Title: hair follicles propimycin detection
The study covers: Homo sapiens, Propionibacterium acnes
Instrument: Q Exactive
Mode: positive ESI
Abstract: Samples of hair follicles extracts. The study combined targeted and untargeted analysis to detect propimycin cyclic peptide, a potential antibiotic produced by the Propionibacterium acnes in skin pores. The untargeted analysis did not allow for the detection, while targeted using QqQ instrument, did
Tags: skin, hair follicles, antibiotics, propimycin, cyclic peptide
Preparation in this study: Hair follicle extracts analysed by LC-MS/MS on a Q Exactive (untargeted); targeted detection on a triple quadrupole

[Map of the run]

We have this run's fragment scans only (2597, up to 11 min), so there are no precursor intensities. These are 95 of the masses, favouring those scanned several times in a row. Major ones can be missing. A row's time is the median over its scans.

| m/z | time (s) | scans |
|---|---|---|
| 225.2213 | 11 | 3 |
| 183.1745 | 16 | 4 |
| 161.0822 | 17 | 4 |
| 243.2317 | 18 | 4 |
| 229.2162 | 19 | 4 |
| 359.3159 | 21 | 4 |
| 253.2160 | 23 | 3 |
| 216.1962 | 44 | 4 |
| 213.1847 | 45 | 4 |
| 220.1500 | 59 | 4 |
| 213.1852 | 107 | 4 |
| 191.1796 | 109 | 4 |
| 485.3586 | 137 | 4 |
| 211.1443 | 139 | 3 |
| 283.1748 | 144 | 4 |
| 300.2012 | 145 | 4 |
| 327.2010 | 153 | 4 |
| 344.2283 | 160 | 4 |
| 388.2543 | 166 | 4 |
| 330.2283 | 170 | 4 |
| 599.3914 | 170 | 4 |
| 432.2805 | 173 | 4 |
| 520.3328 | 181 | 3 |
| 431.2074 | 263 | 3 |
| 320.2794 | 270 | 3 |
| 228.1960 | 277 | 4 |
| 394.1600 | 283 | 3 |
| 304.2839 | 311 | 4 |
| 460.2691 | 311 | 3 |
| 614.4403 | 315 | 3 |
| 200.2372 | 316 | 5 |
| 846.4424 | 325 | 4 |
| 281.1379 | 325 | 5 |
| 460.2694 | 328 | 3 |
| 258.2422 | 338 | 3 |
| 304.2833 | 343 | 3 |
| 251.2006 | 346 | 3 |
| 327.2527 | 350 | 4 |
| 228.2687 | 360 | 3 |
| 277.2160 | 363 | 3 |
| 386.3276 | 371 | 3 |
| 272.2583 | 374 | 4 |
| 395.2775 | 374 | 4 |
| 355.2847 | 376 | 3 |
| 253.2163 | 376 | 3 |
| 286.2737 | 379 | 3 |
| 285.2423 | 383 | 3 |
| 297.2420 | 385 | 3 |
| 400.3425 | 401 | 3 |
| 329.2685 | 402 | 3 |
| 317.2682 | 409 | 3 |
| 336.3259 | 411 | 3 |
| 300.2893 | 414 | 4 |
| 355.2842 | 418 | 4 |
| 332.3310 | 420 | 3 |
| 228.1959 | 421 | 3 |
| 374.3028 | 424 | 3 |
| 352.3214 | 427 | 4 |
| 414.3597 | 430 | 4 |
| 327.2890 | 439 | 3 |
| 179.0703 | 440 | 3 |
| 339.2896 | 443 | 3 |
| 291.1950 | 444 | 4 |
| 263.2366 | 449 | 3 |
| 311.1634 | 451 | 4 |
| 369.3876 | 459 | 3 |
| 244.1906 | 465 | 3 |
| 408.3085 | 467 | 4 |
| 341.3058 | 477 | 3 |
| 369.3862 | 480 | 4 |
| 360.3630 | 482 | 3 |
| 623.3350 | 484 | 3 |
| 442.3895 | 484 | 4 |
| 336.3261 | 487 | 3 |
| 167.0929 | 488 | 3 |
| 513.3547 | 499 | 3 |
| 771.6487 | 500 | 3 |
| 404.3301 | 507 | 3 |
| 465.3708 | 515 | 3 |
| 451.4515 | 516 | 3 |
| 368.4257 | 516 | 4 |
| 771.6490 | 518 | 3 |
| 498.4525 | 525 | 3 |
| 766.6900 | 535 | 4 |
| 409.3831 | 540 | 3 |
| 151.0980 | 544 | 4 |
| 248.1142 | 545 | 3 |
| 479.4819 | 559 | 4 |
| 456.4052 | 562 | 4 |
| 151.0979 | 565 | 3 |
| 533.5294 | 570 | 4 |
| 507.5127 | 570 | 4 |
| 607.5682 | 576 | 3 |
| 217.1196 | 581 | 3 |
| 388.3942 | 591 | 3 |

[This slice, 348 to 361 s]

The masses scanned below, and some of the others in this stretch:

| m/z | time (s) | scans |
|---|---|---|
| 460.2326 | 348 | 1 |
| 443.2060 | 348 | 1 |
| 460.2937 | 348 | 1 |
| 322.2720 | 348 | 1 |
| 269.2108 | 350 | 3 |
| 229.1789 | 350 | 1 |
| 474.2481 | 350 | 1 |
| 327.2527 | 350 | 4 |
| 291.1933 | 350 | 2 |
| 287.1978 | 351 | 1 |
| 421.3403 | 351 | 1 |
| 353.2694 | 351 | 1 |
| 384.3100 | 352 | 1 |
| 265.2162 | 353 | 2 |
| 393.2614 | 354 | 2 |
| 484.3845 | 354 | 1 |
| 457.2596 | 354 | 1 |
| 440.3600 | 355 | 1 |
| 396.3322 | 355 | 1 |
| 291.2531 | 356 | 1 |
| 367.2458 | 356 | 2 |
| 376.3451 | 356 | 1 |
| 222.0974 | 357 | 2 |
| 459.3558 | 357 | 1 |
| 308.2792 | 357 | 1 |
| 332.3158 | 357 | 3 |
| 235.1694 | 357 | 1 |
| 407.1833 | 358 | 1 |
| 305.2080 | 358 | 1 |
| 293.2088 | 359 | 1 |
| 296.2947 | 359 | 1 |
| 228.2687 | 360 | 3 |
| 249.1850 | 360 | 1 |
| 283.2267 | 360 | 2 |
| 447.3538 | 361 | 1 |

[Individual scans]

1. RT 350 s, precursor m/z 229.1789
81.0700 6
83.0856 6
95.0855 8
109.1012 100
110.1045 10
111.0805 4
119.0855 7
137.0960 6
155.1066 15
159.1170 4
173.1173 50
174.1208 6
Likely formula C13H24O3 ([M+H]+, ion C13H25O3+).
Candidates for C13H24O3 [M+H]+, with the chance of each: butyl 9-oxononanoate, CCCCOC(=O)CCCCCCCC=O 0.15 | butyl 8-oxononanoate, CCCCOC(=O)CCCCCCC(C)=O 0.05 | other 0.80
Peak formulas, by exact mass: 81.0700 C6H9+ | 83.0856 C6H11+ | 95.0855 C7H11+ | 109.1012 C8H13+ | 119.0855 C9H11+ | 155.1066 C9H15O2+ (loss of C4H10O) | 173.1173 C9H17O3+ (loss of C4H8)

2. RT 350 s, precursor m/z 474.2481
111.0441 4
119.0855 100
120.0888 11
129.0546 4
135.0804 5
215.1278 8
Likely formula C26H32O7 ([M+NH4]+, ion C26H36NO7+).
Candidates for C26H32O7 [M+NH4]+, with the chance of each: CC(=O)OCC(O)C1OC(c2ccc(C)c(C)c2)OC2COC(c3ccc(C)c(C)c3)OC21 (in silico) 0.14 | other 0.86
Peak formulas, by exact mass: 119.0855 C9H11+ | 135.0804 C9H11O+ | 215.1278 C11H19O4+

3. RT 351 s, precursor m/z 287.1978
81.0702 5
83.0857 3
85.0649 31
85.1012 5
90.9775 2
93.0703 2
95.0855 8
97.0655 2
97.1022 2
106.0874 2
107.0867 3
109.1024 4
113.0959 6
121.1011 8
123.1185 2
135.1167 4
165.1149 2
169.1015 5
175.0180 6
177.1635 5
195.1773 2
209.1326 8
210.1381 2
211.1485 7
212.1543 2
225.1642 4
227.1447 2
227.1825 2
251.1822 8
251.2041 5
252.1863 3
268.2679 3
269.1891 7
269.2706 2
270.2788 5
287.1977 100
Best ion formula, uncertain: C17H28NaO2+. This ion alone may not settle the call.
Peak formulas, by exact mass: 81.0702 C6H9+ | 83.0857 C6H11+ | 85.0649 C5H9O+ | 85.1012 C6H13+ | 93.0703 C7H9+ | 95.0855 C7H11+ | 97.0655 C6H9O+ | 97.1022 C7H13+ | 113.0959 C7H13O+ | 177.1635 C13H21+ | 269.1891 C17H26NaO+ (loss of H2O) | 287.1977 precursor

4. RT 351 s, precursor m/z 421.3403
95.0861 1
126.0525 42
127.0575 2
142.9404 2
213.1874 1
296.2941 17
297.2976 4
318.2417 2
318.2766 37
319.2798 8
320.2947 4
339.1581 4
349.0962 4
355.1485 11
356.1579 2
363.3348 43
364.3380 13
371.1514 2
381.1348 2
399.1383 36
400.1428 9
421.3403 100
Likely formula C23H46N2O3 ([M+Na]+, ion C23H46N2NaO3+). Likely class: Carboxylic acids and derivatives.
Candidates for C23H46N2O3 [M+Na]+, with the chance of each: pendecamaine, CCCCCCCCCCCCCCCC(=O)NCCC[N+](C)(C)CC(=O)[O-] 0.46 | CCCCCCCCC(CCCCCC)C([O-])=NCCC[N+](C)(C)CC(=O)O 0.05 | other 0.49
Peak formulas, by exact mass: 126.0525 C4H9NNaO2+ | 296.2941 C19H38NO+ | 318.2417 C18H33NNaO2+ | 318.2766 C19H37NNaO+ | 320.2947 C21H38NO+ | 421.3403 precursor

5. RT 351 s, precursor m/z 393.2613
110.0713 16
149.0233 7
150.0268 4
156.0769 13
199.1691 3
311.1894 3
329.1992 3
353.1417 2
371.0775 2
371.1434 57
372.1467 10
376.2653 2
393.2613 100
Best ion formula, uncertain: C21H38NaO5+. This ion alone may not settle the call.

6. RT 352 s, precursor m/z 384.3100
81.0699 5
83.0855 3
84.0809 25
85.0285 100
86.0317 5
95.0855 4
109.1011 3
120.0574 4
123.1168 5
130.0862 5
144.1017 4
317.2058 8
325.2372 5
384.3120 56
Fragments are those of a acylcarnitine. Mass fits CAR 15:1, C22H41NO4, as [M+H]+.
Peak formulas, by exact mass: 81.0699 C6H9+ | 84.0809 C5H10N+ | 85.0285 C4H5O2+ | 95.0855 C7H11+ | 130.0862 C6H12NO2+ | 144.1017 C7H14NO2+ | 325.2372 C19H33O4+ (loss of C3H9N) | 384.3120 precursor

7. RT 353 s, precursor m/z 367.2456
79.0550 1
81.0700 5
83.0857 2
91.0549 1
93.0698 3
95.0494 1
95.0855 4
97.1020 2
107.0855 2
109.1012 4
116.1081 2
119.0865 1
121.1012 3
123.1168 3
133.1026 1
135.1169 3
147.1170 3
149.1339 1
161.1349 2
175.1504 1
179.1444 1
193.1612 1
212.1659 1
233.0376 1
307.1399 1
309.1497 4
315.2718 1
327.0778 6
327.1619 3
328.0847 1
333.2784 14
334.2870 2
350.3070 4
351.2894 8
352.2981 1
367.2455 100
Best ion formula, uncertain: C19H36NaO5+. This scan alone may not settle the call.

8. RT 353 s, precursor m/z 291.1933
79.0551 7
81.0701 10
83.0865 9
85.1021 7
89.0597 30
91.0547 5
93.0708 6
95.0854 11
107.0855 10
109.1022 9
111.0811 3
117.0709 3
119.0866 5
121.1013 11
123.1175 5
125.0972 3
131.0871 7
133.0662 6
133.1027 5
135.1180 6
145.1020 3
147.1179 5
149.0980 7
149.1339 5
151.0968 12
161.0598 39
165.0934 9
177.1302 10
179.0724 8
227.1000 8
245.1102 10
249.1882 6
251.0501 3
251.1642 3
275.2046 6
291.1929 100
Composition C16H28NaO3+; not identified further. This ion alone may not settle the call.

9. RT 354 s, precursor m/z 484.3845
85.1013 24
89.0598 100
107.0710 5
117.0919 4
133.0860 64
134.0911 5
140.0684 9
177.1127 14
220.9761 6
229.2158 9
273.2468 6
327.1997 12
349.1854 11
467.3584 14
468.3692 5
[M+NH4]+ of C24H50O8; a weak lead is CCCCCCCCCCOCCOCCOCCOCCOCCOCCOCCO or something close to it. Likely class: Organooxygen compounds.
Peak formulas, by exact mass: 85.1013 C6H13+ | 89.0598 C4H9O2+ | 107.0710 C4H11O3+ | 117.0919 C6H13O2+ | 133.0860 C6H13O3+ | 177.1127 C8H17O4+ | 229.2158 C14H29O2+ | 327.1997 C14H31O8+ | 467.3584 C24H51O8+ (loss of NH3)

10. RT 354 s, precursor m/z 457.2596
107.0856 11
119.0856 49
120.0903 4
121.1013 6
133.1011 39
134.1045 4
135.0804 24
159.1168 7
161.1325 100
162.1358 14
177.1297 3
Best ion formula, uncertain: C27H37O6+. This ion alone may not settle the call.
Peak formulas, by exact mass: 107.0856 C8H11+ | 119.0856 C9H11+ | 133.1011 C10H13+ | 135.0804 C9H11O+ | 159.1168 C12H15+ | 161.1325 C12H17+

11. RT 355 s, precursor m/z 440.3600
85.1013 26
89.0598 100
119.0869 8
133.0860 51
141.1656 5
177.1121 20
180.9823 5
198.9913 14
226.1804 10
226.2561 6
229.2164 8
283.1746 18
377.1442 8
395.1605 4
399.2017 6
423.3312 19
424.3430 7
Likely formula C22H46O7 ([M+NH4]+, ion C22H50NO7+). Likely class: Organooxygen compounds.
Candidates for C22H46O7 [M+NH4]+, with the chance of each: CCCCCCCCCCOCCOCCOCCOCCOCCOCCO 0.45 | CC(C)CCCCCCCOCCOCCOCCOCCOCCOCCO 0.06 | other 0.49
Peak formulas, by exact mass: 85.1013 C6H13+ | 89.0598 C4H9O2+ | 133.0860 C6H13O3+ | 177.1121 C8H17O4+ | 226.1804 C13H24NO2+ | 229.2164 C14H29O2+ | 283.1746 C12H27O7+ | 423.3312 C22H47O7+ (loss of NH3)

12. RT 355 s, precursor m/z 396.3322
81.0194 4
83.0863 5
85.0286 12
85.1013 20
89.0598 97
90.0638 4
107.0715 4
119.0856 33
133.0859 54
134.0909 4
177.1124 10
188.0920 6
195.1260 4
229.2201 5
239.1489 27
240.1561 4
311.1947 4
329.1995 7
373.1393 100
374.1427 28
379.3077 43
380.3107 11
Likely formula C20H42O6 ([M+NH4]+, ion C20H46NO6+). Likely class: Organooxygen compounds. This scan alone may not settle the call.
Candidates for C20H42O6 [M+NH4]+, with the chance of each: 2-[2-[2-[2-(2-decoxyethoxy)ethoxy]ethoxy]ethoxy]ethanol, CCCCCCCCCCOCCOCCOCCOCCOCCO 0.42 | CCCCC(C)CCCCOCCOCCOCCOCCOCCO 0.05 | CCCCCCC(C)CCOCCOCCOCCOCCOCCO 0.04 | CC(C)CCCCCCCOCCOCCOCCOCCOCCO 0.03 | CCCCCC(C)CCCOCCOCCOCCOCCOCCO 0.03 | other 0.43
Peak formulas, by exact mass: 83.0863 C6H11+ | 85.0286 C4H5O2+ | 85.1013 C6H13+ | 89.0598 C4H9O2+ | 119.0856 C9H11+ | 133.0859 C6H13O3+ | 177.1124 C8H17O4+ | 239.1489 C10H23O6+ | 379.3077 C20H43O6+ (loss of NH3)

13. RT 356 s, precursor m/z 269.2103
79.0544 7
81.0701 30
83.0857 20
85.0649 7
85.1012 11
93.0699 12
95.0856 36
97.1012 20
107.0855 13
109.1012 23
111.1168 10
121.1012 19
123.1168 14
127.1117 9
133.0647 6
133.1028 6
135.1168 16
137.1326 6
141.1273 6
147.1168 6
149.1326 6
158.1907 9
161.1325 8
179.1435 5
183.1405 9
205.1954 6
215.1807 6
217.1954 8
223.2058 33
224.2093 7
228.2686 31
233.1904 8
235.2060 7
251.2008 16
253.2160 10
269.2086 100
Mass differences fit H2O to 251.2008, 2 H2O to 233.1904, CH2O2 to 223.2058, CH2O2 + H2O to 205.1954. Low-mass fragments fit 158.1907 C10H24N+, 149.1326 C11H17+, 137.1326 C10H17+, 111.1168 C8H15+, 109.1012 C8H13+, 107.0855 C8H11+, 97.1012 C7H13+, 95.0856 C7H11+, 93.0699 C7H9+, 85.1012 C6H13+, 83.0857 C6H11+, 81.0701 C6H9+, 79.0544 C6H7+.

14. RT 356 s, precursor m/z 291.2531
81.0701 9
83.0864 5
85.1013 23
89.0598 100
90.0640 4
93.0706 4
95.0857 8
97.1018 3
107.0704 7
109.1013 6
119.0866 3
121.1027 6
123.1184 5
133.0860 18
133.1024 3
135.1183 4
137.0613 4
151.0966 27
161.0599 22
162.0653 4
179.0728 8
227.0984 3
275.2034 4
Likely formula C16H34O4 ([M+H]+, ion C16H35O4+).
Peak formulas, by exact mass: 81.0701 C6H9+ | 83.0864 C6H11+ | 85.1013 C6H13+ | 95.0857 C7H11+ | 107.0704 C4H11O3+ | 109.1013 C8H13+ | 151.0966 C6H15O4+

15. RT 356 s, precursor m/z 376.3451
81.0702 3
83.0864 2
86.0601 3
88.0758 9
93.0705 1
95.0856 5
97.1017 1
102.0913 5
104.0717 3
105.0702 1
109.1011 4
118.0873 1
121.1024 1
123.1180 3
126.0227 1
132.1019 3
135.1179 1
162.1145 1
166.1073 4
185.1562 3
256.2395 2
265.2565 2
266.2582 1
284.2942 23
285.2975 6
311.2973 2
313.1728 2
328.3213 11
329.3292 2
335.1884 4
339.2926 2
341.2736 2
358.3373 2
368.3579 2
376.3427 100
Best ion formula, uncertain: C21H46NO4+.
Peak formulas, by exact mass: 81.0702 C6H9+ | 83.0864 C6H11+ | 86.0601 C4H8NO+ | 88.0758 C4H10NO+ | 95.0856 C7H11+ | 97.1017 C7H13+ | 102.0913 C5H12NO+ | 109.1011 C8H13+ | 132.1019 C6H14NO2+ | 166.1073 C6H16NO4+ | 284.2942 C18H38NO+ (loss of C3H8O3) | 328.3213 C20H42NO2+ (loss of CH4O2) | 376.3427 precursor

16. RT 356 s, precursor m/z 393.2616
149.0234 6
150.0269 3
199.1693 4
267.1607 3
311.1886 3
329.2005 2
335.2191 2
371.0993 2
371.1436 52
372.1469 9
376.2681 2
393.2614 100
Best ion formula, uncertain: C21H38NaO5+. This ion alone may not settle the call.

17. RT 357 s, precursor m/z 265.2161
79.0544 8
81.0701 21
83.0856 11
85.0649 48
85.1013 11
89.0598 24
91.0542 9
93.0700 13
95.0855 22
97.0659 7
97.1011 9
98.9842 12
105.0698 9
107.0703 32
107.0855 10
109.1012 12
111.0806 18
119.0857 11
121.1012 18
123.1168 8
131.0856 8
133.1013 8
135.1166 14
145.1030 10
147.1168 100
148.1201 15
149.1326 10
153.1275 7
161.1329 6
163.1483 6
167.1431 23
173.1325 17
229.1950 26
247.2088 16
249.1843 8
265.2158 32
Composition C17H29O2+; not identified further.
Peak formulas, by exact mass: 79.0544 C6H7+ | 81.0701 C6H9+ | 83.0856 C6H11+ | 85.0649 C5H9O+ | 85.1013 C6H13+ | 91.0542 C7H7+ | 93.0700 C7H9+ | 95.0855 C7H11+ | 97.1011 C7H13+ | 105.0698 C8H9+ | 107.0855 C8H11+ | 109.1012 C8H13+ | 111.0806 C7H11O+ | 119.0857 C9H11+ | 131.0856 C10H11+ | 133.1013 C10H13+ | 147.1168 C11H15+ | 149.1326 C11H17+ | 153.1275 C10H17O+ | 161.1329 C12H17+ | 163.1483 C12H19+ | 167.1431 C11H19O+ (loss of C6H10O) | 229.1950 C17H25+ (loss of 2 H2O) | 249.1843 C16H25O2+ (loss of CH4) | 265.2158 precursor

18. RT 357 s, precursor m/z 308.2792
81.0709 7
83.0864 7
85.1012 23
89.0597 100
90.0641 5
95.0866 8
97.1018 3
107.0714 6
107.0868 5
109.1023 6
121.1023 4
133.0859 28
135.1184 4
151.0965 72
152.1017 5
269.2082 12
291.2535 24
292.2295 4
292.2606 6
Comes out with scan 14, and together they fit one molecule, C16H34O4, as [M+H]+ there and [M+NH4]+ here. [M+NH4]+ of C16H34O4; a weak lead is 2-[2-(2-decoxyethoxy)ethoxy]ethanol, CCCCCCCCCCOCCOCCOCCO or something close to it. Likely class: Organooxygen compounds.
Peak formulas, by exact mass: 81.0709 C6H9+ | 83.0864 C6H11+ | 85.1012 C6H13+ | 151.0965 C6H15O4+ | 291.2535 C16H35O4+ (loss of NH3)

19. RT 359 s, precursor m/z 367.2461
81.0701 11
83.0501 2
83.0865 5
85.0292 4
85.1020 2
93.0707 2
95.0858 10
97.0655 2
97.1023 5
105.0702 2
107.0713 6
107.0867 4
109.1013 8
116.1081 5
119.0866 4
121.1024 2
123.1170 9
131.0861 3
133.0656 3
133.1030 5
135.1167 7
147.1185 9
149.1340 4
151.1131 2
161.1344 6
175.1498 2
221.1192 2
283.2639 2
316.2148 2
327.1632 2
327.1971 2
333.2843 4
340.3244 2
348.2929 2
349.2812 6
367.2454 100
Best ion formula, uncertain: C19H36NaO5+. This scan alone may not settle the call.

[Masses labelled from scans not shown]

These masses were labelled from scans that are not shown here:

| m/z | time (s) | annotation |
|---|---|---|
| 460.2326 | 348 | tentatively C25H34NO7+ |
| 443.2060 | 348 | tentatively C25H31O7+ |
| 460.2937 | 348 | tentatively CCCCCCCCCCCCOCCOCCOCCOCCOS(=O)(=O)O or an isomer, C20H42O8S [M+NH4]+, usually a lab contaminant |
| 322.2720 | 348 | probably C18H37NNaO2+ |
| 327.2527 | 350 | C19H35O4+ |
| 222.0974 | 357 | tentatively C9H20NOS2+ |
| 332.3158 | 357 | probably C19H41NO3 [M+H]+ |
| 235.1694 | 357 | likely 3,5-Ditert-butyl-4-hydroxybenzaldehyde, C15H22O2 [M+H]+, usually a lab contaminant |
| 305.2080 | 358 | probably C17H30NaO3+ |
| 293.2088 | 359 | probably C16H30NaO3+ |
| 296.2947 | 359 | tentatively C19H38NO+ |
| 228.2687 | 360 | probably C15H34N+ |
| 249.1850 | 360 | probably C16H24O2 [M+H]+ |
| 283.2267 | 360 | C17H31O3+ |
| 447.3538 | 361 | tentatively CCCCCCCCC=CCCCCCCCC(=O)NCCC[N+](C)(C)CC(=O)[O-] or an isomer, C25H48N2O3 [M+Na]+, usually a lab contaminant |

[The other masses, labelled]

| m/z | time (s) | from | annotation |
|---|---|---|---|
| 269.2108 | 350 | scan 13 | unlabelled |
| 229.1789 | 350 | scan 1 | probably C13H24O3 [M+H]+ |
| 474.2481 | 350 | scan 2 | probably C26H32O7 [M+NH4]+ |
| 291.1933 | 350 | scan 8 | probably C16H28NaO3+ |
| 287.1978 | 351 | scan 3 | tentatively C17H28NaO2+ |
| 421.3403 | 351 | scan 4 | probably C23H46N2O3 [M+Na]+ |
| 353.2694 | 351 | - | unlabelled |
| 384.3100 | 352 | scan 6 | CAR 15:1, C22H41NO4 [M+H]+ |
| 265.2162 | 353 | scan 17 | C17H29O2+ |
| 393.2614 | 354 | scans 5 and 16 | tentatively C21H38NaO5+ |
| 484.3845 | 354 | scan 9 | tentatively CCCCCCCCCCOCCOCCOCCOCCOCCOCCOCCO or an isomer, C24H50O8 [M+NH4]+, usually a lab contaminant |
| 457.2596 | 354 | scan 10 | tentatively C27H37O6+ |
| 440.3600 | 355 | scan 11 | probably C22H46O7 [M+NH4]+ |
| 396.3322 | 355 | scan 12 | probably C20H42O6 [M+NH4]+ |
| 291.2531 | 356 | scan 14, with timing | probably [M+H]+ of the molecule that gives 308.2792 (tentatively 2-[2-(2-decoxyethoxy)ethoxy]ethanol or an isomer), usually a lab contaminant |
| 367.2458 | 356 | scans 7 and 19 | tentatively C19H36NaO5+ |
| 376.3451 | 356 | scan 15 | tentatively C21H46NO4+ |
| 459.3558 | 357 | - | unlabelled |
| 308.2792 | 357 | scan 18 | tentatively 2-[2-(2-decoxyethoxy)ethoxy]ethanol or an isomer, C16H34O4 [M+NH4]+, usually a lab contaminant |
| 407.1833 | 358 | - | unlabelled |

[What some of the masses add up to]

- At 357 s, 2 masses probably come from one molecule, tentatively 2-[2-(2-decoxyethoxy)ethoxy]ethanol or an isomer (C16H34O4), usually a lab contaminant: 308.2792 [M+NH4]+ and 291.2531 [M+H]+.